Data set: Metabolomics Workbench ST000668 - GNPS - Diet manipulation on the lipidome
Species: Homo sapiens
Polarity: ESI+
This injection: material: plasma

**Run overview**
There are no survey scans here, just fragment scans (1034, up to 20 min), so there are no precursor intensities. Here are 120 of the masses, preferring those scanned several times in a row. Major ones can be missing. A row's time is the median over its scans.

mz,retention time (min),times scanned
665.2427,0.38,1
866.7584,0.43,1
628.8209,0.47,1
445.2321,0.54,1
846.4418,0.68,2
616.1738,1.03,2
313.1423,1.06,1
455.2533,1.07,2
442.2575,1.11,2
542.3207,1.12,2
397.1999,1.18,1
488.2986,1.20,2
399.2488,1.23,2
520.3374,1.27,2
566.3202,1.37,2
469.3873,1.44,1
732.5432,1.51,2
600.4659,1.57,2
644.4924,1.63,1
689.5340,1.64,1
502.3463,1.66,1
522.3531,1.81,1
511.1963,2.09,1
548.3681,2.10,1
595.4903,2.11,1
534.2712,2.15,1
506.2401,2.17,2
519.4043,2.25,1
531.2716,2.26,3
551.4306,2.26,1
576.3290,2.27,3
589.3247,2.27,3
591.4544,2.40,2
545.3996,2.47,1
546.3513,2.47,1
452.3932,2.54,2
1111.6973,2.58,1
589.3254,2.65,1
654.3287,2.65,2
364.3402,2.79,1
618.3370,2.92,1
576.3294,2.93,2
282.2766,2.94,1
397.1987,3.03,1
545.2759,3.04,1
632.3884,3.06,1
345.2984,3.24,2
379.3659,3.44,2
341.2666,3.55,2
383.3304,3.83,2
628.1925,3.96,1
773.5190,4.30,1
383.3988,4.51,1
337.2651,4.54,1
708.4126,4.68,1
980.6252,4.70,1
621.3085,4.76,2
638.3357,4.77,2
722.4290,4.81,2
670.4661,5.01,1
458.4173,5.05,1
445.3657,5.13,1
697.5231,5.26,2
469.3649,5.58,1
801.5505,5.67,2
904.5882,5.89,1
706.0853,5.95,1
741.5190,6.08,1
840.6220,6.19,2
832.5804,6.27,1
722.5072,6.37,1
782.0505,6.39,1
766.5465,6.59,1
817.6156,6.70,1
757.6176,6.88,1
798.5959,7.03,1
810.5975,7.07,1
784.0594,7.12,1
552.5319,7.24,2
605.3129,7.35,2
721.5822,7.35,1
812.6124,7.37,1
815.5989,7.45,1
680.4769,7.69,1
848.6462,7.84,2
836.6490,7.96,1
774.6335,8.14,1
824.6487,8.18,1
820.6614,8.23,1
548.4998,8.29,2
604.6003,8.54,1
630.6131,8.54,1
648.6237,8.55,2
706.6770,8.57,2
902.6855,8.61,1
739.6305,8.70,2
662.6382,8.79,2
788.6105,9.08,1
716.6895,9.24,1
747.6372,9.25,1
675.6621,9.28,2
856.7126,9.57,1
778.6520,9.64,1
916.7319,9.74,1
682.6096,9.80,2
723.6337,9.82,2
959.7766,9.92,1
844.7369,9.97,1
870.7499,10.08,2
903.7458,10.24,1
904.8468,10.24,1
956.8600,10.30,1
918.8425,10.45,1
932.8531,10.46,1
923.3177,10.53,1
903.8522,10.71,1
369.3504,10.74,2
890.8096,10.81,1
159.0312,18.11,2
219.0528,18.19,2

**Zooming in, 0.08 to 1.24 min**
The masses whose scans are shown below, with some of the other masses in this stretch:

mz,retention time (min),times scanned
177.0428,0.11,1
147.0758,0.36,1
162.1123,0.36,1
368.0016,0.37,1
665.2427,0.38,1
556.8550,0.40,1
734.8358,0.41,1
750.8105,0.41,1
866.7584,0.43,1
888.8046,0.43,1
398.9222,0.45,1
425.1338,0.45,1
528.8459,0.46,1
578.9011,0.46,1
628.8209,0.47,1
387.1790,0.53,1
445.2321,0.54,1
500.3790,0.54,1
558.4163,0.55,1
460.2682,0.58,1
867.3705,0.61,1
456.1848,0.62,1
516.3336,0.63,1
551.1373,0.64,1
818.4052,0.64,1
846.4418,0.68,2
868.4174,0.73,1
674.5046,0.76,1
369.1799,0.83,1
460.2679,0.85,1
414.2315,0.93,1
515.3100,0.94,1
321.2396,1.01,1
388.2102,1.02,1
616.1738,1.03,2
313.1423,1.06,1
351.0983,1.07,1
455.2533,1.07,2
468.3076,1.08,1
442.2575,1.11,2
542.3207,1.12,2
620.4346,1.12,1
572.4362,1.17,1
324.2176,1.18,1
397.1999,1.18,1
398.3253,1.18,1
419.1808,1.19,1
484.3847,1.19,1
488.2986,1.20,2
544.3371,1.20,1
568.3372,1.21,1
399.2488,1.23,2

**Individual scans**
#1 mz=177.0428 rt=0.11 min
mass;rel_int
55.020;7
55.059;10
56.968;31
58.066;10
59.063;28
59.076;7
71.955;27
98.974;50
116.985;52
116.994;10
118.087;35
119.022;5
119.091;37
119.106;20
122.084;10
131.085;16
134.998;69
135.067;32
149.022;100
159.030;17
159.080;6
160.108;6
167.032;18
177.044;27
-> Low-mass fragments fit 58.066 C3H8N+. Formula: undetermined. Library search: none.

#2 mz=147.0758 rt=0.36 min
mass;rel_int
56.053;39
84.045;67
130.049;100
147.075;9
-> Tentatively Glutamine, NC(=O)CCC(N)C(=O)O or a related isomer (C5H10N2O3, [M+H]+).
Peak assignments: 147.075 = C5H11N2O3+ (precursor); 130.049 = C5H8NO3+ (NH3 lost); 84.045 = C4H6NO+ (CH5NO2 lost)
Possible structures for C5H10N2O3 [M+H]+ (probability): Glutamine, NC(=O)CCC(N)C(=O)O 0.41; none of these 0.59

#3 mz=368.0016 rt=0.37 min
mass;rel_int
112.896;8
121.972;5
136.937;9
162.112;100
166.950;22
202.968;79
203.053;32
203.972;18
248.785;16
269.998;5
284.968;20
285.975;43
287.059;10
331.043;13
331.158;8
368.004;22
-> Likely inorganic or metal-containing ion. A better scan would help confirm this.

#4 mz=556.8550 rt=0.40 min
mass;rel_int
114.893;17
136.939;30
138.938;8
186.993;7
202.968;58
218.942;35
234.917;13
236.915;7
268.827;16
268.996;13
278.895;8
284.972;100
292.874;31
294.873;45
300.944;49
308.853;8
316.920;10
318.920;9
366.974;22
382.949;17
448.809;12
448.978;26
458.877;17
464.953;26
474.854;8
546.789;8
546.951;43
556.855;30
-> Likely inorganic or metal-containing ion.

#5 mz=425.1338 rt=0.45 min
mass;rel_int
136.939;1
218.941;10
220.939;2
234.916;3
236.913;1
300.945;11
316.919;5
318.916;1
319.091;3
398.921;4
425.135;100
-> Best ion formula, uncertain: C22H26KO6+. Another ion of the same compound would help confirm this.

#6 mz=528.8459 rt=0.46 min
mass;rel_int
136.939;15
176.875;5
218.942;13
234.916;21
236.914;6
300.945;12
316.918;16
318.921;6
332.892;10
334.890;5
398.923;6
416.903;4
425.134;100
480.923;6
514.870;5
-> Likely inorganic or metal-containing ion.

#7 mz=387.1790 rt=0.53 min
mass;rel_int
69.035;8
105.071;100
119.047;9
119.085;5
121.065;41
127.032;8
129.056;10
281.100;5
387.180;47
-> [M+H]+ of C22H26O6; best candidate, uncertain: Cc1ccc(C2OC3COC(c4ccc(C)cc4)OC3C(C(O)CO)O2)cc1.
Peak assignments: 387.180 = C22H27O6+ (precursor); 281.100 = C14H17O6+; 121.065 = C8H9O+; 119.085 = C9H11+; 105.071 = C8H9+
Possible structures for C22H26O6 [M+H]+ (probability): Cc1ccc(C2OC3COC(c4ccc(C)cc4)OC3C(C(O)CO)O2)cc1 0.60; Cc1ccc(COC2OC3COC(c4ccc(C)cc4)OC3C(O)C2O)cc1 0.05; none of these 0.35

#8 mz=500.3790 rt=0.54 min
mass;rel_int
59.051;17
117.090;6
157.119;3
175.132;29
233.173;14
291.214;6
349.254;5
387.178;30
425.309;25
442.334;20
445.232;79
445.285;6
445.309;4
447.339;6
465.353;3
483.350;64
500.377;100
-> Best ion formula, uncertain: C24H54NO9+. A better scan would help confirm this.

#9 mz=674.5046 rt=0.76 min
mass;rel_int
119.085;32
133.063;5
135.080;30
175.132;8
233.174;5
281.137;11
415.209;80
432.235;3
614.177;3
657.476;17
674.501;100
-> Precursor loses NH3 to 657.476. Low-mass fragments fit 119.085 C9H11+. Candidate ion formulas, none certain: C39H68N3O6+, score 0.21. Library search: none.

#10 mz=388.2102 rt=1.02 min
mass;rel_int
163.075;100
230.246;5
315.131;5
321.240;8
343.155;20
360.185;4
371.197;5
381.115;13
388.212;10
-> Best ion formula, uncertain: C22H30NO5+.
Peak assignments: 388.212 = C22H30NO5+ (precursor); 343.155 = C20H23O5+ (C2H7N lost); 163.075 = C10H11O2+

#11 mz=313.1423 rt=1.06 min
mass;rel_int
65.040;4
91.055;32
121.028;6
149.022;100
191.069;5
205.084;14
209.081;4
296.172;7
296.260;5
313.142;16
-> Likely Benzyl butyl phthalate, CCCCOC(=O)c1ccccc1C(=O)OCc1ccccc1 or a close isomer (C19H20O4, [M+H]+). Class: Benzene and substituted derivatives.
Peak assignments: 313.142 = C19H21O4+ (precursor); 209.081 = C11H13O4+; 205.084 = C12H13O3+; 191.069 = C11H11O3+; 149.022 = C8H5O3+; 121.028 = C7H5O2+; 91.055 = C7H7+; 65.040 = C5H5+
Possible structures for C19H20O4 [M+H]+ (probability): Benzyl butyl phthalate, CCCCOC(=O)c1ccccc1C(=O)OCc1ccccc1 0.43; none of these 0.57

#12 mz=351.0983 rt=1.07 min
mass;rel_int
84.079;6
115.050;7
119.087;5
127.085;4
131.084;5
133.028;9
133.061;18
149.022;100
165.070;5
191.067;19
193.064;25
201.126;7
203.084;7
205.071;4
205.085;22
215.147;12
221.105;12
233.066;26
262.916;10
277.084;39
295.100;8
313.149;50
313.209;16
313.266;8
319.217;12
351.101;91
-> Elutes with scan 11, and together they fit one molecule, C19H20O4, as [M+H]+ there and [M+K]+ here. So this ion is probably C19H20KO4+.

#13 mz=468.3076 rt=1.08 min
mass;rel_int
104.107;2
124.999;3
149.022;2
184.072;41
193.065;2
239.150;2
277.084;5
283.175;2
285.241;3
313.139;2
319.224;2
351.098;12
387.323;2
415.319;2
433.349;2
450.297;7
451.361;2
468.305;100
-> Level 3: LPC 14:0 | C22H46NO7P | [M+H]+.
Peak assignments: 468.305 = C22H47NO7P+ (precursor); 450.297 = C22H45NO6P+ (H2O lost); 319.224 = C20H31O3+; 313.139 = C12H26O7P+; 285.241 = C17H33O3+; 184.072 = C5H15NO4P+; 149.022 = C8H5O3+; 124.999 = C2H6O4P+; 104.107 = C5H14NO+

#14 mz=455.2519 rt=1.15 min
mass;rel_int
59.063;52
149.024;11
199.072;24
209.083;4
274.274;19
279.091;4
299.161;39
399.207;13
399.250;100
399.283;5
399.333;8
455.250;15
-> Best ion formula, uncertain: C26H35N2O5+. Another ion of the same compound would help confirm this.
Peak assignments: 455.250 = C26H35N2O5+ (precursor); 399.250 = C25H35O4+ (CN2O lost); 299.161 = C14H23N2O5+; 199.072 = C8H11N2O4+; 149.024 = C8H5O3+

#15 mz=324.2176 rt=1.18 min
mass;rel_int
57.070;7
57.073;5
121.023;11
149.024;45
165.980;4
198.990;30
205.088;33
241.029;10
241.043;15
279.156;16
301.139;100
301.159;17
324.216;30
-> Best ion formula, uncertain: C18H30NO4+. Some main peaks are unassigned, so the spectrum may be mixed.

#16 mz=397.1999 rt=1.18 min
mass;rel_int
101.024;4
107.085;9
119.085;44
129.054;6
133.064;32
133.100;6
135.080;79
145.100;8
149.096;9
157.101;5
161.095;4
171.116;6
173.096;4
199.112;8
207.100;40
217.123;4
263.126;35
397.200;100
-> Best ion formula, uncertain: C24H29O5+.
Peak assignments: 397.200 = C24H29O5+ (precursor); 263.126 = C15H19O4+; 217.123 = C14H17O2+; 207.100 = C12H15O3+; 199.112 = C14H15O+; 173.096 = C12H13O+; 171.116 = C13H15+; 161.095 = C11H13O+; 157.101 = C12H13+; 149.096 = C10H13O+; 145.100 = C11H13+; 135.080 = C9H11O+; 133.100 = C10H13+; 133.064 = C9H9O+; 129.054 = C6H9O3+; 119.085 = C9H11+; 107.085 = C8H11+; 101.024 = C4H5O3+
Possible structures for C24H30O6 [M+H-H2O]+ (probability): Dimethyldibenzylidene sorbitol, Cc1ccc(C2OC3COC(c4ccc(C)c(C)c4)OC3C(C(O)CO)O2)cc1C 0.10; Cc1cc(C)cc(C2OC3COC(c4cc(C)cc(C)c4)OC3C(C(O)CO)O2)c1 0.03; none of these 0.87

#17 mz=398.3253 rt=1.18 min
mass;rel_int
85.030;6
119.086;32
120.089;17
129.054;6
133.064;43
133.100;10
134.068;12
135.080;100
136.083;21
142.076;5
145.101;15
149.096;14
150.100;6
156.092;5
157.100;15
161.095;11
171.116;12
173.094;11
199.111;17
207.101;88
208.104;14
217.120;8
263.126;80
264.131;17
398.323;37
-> Best ion formula, uncertain: C23H44NO4+.
Peak assignments: 398.323 = C23H44NO4+ (precursor); 217.120 = C14H17O2+; 207.101 = C12H15O3+; 199.111 = C14H15O+; 171.116 = C13H15+; 161.095 = C11H13O+; 157.100 = C12H13+; 149.096 = C10H13O+; 145.101 = C11H13+; 135.080 = C9H11O+; 133.100 = C10H13+; 133.064 = C9H9O+; 129.054 = C6H9O3+; 119.086 = C9H11+

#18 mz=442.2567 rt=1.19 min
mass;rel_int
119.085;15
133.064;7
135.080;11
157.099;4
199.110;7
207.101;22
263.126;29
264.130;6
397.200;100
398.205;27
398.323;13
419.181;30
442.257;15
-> Precursor loses C2H7N to 397.200. Low-mass fragments fit 119.085 C9H11+. Formula: undetermined. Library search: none.

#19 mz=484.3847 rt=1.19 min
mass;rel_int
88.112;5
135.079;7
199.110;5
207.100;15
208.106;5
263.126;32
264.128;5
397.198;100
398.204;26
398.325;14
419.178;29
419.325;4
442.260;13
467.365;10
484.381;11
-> Best ion formula, uncertain: C24H54NO8+. A better scan would help confirm this. Some main peaks are unassigned, so the spectrum may be mixed.

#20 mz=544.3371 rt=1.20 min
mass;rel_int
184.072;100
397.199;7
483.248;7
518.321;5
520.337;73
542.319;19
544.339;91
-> Ion C28H51NO7P+, likely [M+H]+ of C28H50NO7P; structure open. Class: Glycerophospholipids.
Peak assignments: 544.339 = C28H51NO7P+ (precursor); 518.321 = C26H49NO7P+ (C2H2 lost); 184.072 = C5H15NO4P+

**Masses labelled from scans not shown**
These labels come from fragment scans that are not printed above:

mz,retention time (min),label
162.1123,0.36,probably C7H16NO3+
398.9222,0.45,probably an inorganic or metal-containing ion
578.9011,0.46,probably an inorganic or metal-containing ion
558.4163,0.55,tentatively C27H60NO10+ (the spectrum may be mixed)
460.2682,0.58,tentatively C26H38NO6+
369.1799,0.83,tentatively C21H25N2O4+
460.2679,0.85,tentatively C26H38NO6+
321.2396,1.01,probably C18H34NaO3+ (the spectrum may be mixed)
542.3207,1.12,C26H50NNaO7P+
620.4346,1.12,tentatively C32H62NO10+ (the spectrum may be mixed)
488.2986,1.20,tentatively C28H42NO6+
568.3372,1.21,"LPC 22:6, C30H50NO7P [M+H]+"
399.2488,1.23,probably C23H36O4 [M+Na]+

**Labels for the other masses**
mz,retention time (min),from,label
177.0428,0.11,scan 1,unlabelled
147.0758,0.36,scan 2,"tentatively Glutamine or an isomer, C5H10N2O3 [M+H]+"
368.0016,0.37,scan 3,probably an inorganic or metal-containing ion
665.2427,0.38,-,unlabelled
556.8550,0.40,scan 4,probably an inorganic or metal-containing ion
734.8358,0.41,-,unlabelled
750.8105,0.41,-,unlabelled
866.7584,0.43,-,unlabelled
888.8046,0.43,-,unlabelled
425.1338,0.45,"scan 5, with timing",probably [M+K]+ of the molecule that gives 387.1790 (C22H26O6)
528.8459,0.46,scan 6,probably an inorganic or metal-containing ion
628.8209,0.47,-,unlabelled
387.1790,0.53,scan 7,"tentatively Cc1ccc(C2OC3COC(c4ccc(C)cc4)OC3C(C(O)CO)O2)cc1, C22H26O6 [M+H]+"
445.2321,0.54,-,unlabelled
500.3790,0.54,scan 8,tentatively C24H54NO9+
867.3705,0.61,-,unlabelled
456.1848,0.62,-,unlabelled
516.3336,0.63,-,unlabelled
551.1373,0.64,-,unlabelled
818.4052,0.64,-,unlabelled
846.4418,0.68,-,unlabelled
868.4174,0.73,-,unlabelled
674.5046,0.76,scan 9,unlabelled
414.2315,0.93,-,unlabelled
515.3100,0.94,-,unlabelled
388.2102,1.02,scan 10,tentatively C22H30NO5+
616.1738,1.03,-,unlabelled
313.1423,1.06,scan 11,"likely Benzyl butyl phthalate or an isomer, C19H20O4 [M+H]+, usually a lab contaminant"
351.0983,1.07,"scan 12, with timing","probably [M+K]+ of the molecule that gives 313.1423 (likely Benzyl butyl phthalate or an isomer), usually a lab contaminant"
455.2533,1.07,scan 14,tentatively C26H35N2O5+
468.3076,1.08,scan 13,"LPC 14:0, C22H46NO7P [M+H]+"
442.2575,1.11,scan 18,unlabelled
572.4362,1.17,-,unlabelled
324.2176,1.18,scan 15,tentatively C18H30NO4+ (the spectrum may be mixed)
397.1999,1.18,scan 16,tentatively C24H29O5+
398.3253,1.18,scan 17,tentatively C23H44NO4+
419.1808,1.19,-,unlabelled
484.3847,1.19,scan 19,tentatively C24H54NO8+ (the spectrum may be mixed)
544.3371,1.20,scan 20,probably C28H50NO7P [M+H]+

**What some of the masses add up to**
- At 0.53 min, 2 masses probably come from one molecule, tentatively Cc1ccc(C2OC3COC(c4ccc(C)cc4)OC3C(C(O)CO)O2)cc1 (C22H26O6): 387.1790 [M+H]+ and 425.1338 [M+K]+.
- At 1.06 min, 2 masses probably come from one molecule, likely Benzyl butyl phthalate or an isomer (C19H20O4), usually a lab contaminant: 313.1423 [M+H]+ and 351.0983 [M+K]+.